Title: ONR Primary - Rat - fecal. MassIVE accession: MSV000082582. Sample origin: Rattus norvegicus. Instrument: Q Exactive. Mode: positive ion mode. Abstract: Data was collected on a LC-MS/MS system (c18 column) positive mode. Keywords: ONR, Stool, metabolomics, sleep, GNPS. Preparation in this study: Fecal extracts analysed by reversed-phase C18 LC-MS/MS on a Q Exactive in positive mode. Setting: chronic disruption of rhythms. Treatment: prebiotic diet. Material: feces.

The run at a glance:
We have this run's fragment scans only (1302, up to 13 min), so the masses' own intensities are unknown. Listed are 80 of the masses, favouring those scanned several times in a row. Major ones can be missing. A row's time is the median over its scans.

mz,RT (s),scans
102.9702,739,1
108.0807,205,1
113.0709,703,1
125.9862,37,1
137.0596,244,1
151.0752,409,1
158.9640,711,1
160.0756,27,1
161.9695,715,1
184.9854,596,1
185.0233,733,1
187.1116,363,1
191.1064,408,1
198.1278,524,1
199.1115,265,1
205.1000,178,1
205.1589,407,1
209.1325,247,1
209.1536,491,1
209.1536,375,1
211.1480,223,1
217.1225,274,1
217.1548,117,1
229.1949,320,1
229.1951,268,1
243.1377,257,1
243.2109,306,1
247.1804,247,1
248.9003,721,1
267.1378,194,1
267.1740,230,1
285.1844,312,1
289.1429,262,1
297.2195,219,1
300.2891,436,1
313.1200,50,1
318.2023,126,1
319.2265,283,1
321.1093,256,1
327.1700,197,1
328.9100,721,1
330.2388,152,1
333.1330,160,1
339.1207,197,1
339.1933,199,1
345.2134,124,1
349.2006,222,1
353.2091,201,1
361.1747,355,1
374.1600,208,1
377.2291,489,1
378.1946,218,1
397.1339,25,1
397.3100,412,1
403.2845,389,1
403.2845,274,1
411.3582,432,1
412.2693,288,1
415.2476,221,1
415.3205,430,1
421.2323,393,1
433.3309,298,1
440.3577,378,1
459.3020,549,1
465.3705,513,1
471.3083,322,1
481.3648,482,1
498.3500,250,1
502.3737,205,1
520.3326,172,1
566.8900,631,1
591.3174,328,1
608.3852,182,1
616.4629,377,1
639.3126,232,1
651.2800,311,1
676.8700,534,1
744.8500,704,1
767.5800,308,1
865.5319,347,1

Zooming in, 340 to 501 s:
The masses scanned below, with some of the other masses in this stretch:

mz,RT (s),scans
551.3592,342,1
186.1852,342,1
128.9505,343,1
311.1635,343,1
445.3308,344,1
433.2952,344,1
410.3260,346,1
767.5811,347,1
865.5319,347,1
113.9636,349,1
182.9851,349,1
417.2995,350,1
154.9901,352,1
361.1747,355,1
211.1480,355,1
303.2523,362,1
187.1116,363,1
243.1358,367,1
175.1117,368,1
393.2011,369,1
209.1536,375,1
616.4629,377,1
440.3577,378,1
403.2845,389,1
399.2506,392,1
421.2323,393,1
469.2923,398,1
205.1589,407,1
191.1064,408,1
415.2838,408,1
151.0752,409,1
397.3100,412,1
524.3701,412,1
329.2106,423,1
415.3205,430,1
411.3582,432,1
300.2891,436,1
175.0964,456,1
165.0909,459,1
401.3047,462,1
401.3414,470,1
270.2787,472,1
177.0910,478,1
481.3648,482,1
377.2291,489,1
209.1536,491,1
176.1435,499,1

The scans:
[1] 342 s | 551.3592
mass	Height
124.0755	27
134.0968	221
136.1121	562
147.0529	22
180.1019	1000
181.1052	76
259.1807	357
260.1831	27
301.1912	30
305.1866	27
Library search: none. Tentative formulas, best first: C32H47N4O4+, score 0.14. Small ions: 136.1121 C9H14N+, 134.0968 C9H12N+.

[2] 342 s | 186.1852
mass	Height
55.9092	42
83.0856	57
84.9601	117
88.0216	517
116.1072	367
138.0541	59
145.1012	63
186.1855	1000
The ion is C11H24NO+. A better scan would help confirm this.

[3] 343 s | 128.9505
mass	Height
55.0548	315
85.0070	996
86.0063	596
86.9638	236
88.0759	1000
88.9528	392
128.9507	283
Best ion formula, uncertain: C2H3Cl2O2+.

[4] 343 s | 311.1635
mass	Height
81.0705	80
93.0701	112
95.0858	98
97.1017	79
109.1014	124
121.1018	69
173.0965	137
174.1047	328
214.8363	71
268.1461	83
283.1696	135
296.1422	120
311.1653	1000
Best ion formula, uncertain: C20H23O3+.
Peak assignments:
  81.0705 = C6H9+
  93.0701 = C7H9+
  95.0858 = C7H11+
  97.1017 = C7H13+
  109.1014 = C8H13+
  121.1018 = C9H13+
  173.0965 = C12H13O+
  174.1047 = C12H14O+•
  268.1461 = C18H20O2+•
  283.1696 = C19H23O2+ (CO lost)
  311.1653 = C20H23O3+ precursor

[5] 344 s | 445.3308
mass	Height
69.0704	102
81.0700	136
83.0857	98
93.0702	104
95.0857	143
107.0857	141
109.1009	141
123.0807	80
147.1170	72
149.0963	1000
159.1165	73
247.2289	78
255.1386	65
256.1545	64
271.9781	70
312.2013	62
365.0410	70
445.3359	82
Best ion formula, uncertain: C28H45O4+.
Candidates, with the chance of each:
  CC(C)C(C)C=CC(C)C1CCC2C1(C)CCC13OC21C(O)C1OC12CC(O)CCC23C as [M+H]+, p=7%
  Hippuristanol, CC1CC2(OC3CC4C5CCC6CC(O)CCC6(C)C5C(O)CC4(C)C3C2(C)O)OC1(C)C as [M+H-H2O]+, p=4%
  other, p=89%
Peak assignments:
  69.0704 = C5H9+
  81.0700 = C6H9+
  83.0857 = C6H11+
  93.0702 = C7H9+
  95.0857 = C7H11+
  107.0857 = C8H11+
  109.1009 = C8H13+
  123.0807 = C8H11O+
  147.1170 = C11H15+
  149.0963 = C10H13O+
  159.1165 = C12H15+
  445.3359 = C28H45O4+ precursor

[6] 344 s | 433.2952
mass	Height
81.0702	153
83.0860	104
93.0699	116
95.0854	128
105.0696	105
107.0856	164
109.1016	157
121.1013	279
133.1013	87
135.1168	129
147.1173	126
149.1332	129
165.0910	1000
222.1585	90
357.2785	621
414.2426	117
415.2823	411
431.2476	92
Best ion formula, uncertain: C26H41O5+.
Peak assignments:
  81.0702 = C6H9+
  83.0860 = C6H11+
  93.0699 = C7H9+
  95.0854 = C7H11+
  105.0696 = C8H9+
  107.0856 = C8H11+
  109.1016 = C8H13+
  121.1013 = C9H13+
  133.1013 = C10H13+
  135.1168 = C10H15+
  147.1173 = C11H15+
  149.1332 = C11H17+
  165.0910 = C10H13O2+
  357.2785 = C24H37O2+ (C2H4O3 lost)

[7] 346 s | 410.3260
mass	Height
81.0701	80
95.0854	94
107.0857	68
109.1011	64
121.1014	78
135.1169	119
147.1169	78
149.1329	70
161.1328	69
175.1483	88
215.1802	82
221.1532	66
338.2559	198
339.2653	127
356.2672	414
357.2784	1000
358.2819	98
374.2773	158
[M+NH4]+ of C24H40O4; probably Deoxycholic acid, CC(CCC(=O)O)C1CCC2C3CCC4CC(O)CCC4(C)C3CC(O)C12C or a near isomer. Likely class: Steroids and steroid derivatives.
Candidates for C24H40O4 [M+NH4]+, with the chance of each:
  Deoxycholic acid, CC(CCC(=O)O)C1CCC2C3CCC4CC(O)CCC4(C)C3CC(O)C12C, p=35%
  Hyodeoxycholic acid, CC(CCC(=O)O)C1CCC2C3CC(O)C4CC(O)CCC4(C)C3CCC12C, p=8%
  ChenoDeoxyCholic acid, CC(CCC(=O)O)C1CCC2C3C(O)CC4CC(O)CCC4(C)C3CCC12C, p=8%
  CC(CCC(=O)O)C1CCC2C3CCC4CC(O)CCC4(C)C3C(O)CC12C, p=4%
  11beta,12beta-Dihydroxy-5beta-cholan-24-oic Acid, CC(CCC(=O)O)C1CCC2C3CCC4CCCCC4(C)C3C(O)C(O)C12C, p=4%
  other, p=41%
Peak assignments:
  81.0701 = C6H9+
  95.0854 = C7H11+
  107.0857 = C8H11+
  109.1011 = C8H13+
  121.1014 = C9H13+
  135.1169 = C10H15+
  147.1169 = C11H15+
  149.1329 = C11H17+
  161.1328 = C12H17+
  175.1483 = C13H19+
  215.1802 = C16H23+
  221.1532 = C14H21O2+
  357.2784 = C24H37O2+ (2 H2O + NH3 lost)

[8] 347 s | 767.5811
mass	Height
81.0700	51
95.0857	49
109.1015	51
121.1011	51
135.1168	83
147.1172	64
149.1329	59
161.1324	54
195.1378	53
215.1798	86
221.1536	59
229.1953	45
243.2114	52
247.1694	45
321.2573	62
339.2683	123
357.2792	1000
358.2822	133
[M+H]+ of C48H78O7; a weak lead is CC(CCC(=O)OC1CCC2(C)C(CCC3C2CC(O)C2(C)C(C(C)CCC(=O)O)CCC32)C1)C1CCC2C3CCC4CC(O)CCC4(C)C3CC(O)C12C or something close to it. Likely class: Steroids and steroid derivatives.
Peak assignments:
  81.0700 = C6H9+
  95.0857 = C7H11+
  109.1015 = C8H13+
  121.1011 = C9H13+
  135.1168 = C10H15+
  147.1172 = C11H15+
  149.1329 = C11H17+
  161.1324 = C12H17+
  195.1378 = C12H19O2+
  215.1798 = C16H23+
  221.1536 = C14H21O2+
  229.1953 = C17H25+
  243.2114 = C18H27+
  247.1694 = C16H23O2+
  321.2573 = C24H33+
  339.2683 = C24H35O+
  357.2792 = C24H37O2+

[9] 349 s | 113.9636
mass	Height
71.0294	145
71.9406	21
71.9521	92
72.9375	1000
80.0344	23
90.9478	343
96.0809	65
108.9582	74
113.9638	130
Probably not a sample metabolite as such: iron adduct ion, FeC2H4NO+.

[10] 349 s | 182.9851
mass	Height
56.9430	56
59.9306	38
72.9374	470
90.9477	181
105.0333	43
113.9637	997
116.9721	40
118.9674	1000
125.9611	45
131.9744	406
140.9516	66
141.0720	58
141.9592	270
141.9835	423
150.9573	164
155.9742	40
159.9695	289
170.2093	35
Reads as inorganic or metal-containing ion.

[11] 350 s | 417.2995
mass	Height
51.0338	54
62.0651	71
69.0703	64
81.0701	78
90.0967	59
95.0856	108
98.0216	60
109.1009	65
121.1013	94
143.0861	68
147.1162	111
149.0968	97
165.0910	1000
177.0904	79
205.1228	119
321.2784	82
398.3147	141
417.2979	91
Likely formula C26H40O4 ([M+H]+, ion C26H41O4+).
Candidates for C26H40O4 [M+H]+, with the chance of each:
  CC(=CCCCCC(C)C(=O)O)CCCC1(C)CCc2c(C)c(O)c(C)c(C)c2O1, p=5%
  CC(C)=CCCC(C)=CCOCCOCC1(C)CCc2c(C)c(O)c(C)c(C)c2O1, p=5%
  other, p=90%
Peak assignments:
  69.0703 = C5H9+
  81.0701 = C6H9+
  95.0856 = C7H11+
  109.1009 = C8H13+
  121.1013 = C9H13+
  143.0861 = C11H11+
  147.1162 = C11H15+
  149.0968 = C10H13O+
  165.0910 = C10H13O2+
  177.0904 = C11H13O2+
  205.1228 = C13H17O2+
  321.2784 = C21H37O2+ (C5H4O2 lost)
  417.2979 = C26H41O4+ precursor

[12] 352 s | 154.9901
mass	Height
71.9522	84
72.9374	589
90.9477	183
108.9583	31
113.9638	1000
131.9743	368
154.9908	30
Reads as inorganic or metal-containing ion.

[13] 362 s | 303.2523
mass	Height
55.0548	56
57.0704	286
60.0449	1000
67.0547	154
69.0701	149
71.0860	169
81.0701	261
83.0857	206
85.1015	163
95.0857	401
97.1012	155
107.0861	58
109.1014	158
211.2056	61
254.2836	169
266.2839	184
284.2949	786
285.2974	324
Likely formula C17H34O4 ([M+H]+, ion C17H35O4+).

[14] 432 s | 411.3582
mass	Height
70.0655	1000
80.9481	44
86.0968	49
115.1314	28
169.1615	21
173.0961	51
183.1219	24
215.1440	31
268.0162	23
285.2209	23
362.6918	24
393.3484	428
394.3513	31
Best ion formula, uncertain: C24H47N2O3+.
Peak assignments:
  70.0655 = C4H8N+
  86.0968 = C5H12N+
  173.0961 = C12H13O+
  393.3484 = C24H45N2O2+ (H2O lost)

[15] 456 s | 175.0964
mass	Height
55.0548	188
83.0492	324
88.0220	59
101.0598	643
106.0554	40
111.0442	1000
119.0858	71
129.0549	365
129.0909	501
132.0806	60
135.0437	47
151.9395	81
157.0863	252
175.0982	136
Likely formula C8H14O4 ([M+H]+, ion C8H15O4+).
Candidates for C8H14O4 [M+H]+, with the chance of each:
  6-ethoxy-6-oxohexanoic acid, CCOC(=O)CCCCC(=O)O, p=44%
  Suberic acid, O=C(O)CCCCCCC(=O)O, p=5%
  other, p=51%
Peak assignments:
  55.0548 = C4H7+
  83.0492 = C5H7O+ (C3H8O3 lost)
  101.0598 = C5H9O2+ (C3H6O2 lost)
  111.0442 = C6H7O2+
  129.0549 = C6H9O3+ (C2H6O lost)
  129.0909 = C7H13O2+ (CH2O2 lost)
  157.0863 = C8H13O3+ (H2O lost)
  175.0982 = C8H15O4+ precursor

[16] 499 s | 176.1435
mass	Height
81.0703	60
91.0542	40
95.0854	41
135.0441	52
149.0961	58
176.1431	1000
The ion is C12H18N+.
Peak assignments:
  81.0703 = C6H9+ (C6H9N lost)
  91.0542 = C7H7+ (C5H11N lost)
  95.0854 = C7H11+ (C5H7N lost)
  176.1431 = C12H18N+ precursor

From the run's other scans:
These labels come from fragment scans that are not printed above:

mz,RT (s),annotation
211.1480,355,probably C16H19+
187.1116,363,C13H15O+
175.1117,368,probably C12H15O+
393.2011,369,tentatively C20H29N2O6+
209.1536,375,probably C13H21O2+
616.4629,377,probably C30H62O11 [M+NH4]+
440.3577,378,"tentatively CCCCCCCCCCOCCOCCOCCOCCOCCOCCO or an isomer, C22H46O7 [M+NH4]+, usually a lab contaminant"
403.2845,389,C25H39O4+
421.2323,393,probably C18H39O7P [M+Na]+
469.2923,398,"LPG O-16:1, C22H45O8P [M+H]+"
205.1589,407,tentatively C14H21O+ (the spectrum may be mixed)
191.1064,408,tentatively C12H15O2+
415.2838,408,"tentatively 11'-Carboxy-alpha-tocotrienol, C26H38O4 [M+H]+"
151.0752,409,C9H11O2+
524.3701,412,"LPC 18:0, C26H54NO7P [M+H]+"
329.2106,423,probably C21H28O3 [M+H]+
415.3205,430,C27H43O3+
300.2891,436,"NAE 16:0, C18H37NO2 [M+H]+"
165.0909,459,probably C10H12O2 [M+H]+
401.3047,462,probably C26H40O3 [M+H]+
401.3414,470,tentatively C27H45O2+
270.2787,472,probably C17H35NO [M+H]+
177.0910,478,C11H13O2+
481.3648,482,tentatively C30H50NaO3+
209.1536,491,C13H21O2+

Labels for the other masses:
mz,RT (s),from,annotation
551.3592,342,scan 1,unassigned
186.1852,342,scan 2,probably C11H24NO+
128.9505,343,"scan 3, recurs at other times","tentatively C2H3Cl2O2+ (perhaps background, or a peak's tail)"
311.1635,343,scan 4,tentatively C20H23O3+
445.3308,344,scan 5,tentatively C28H45O4+
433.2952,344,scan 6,tentatively C26H41O5+
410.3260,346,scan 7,"likely Deoxycholic acid or an isomer, C24H40O4 [M+NH4]+"
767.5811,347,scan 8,"tentatively CC(CCC(=O)OC1CCC2(C)C(CCC3C2CC(O)C2(C)C(C(C)CCC(=O)O)CCC32)C1)C1CCC2C3CCC4CC(O)CCC4(C)C3CC(O)C12C or an isomer, C48H78O7 [M+H]+"
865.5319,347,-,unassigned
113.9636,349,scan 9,probably an iron adduct ion
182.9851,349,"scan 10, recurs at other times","probably an inorganic or metal-containing ion (perhaps background, or a peak's tail)"
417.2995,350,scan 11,probably C26H40O4 [M+H]+
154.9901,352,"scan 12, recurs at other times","probably an inorganic or metal-containing ion (perhaps background, or a peak's tail)"
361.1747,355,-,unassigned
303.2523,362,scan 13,probably C17H34O4 [M+H]+
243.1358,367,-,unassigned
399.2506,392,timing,probably [M+H]+ of the molecule that gives 421.2323 (C18H39O7P)
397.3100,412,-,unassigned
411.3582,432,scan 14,tentatively C24H47N2O3+
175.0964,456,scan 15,probably C8H14O4 [M+H]+
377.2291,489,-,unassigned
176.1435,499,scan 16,C12H18N+

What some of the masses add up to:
- At 393 s, 2 masses probably come from one molecule, C18H39O7P: 421.2323 [M+Na]+ and 399.2506 [M+H]+.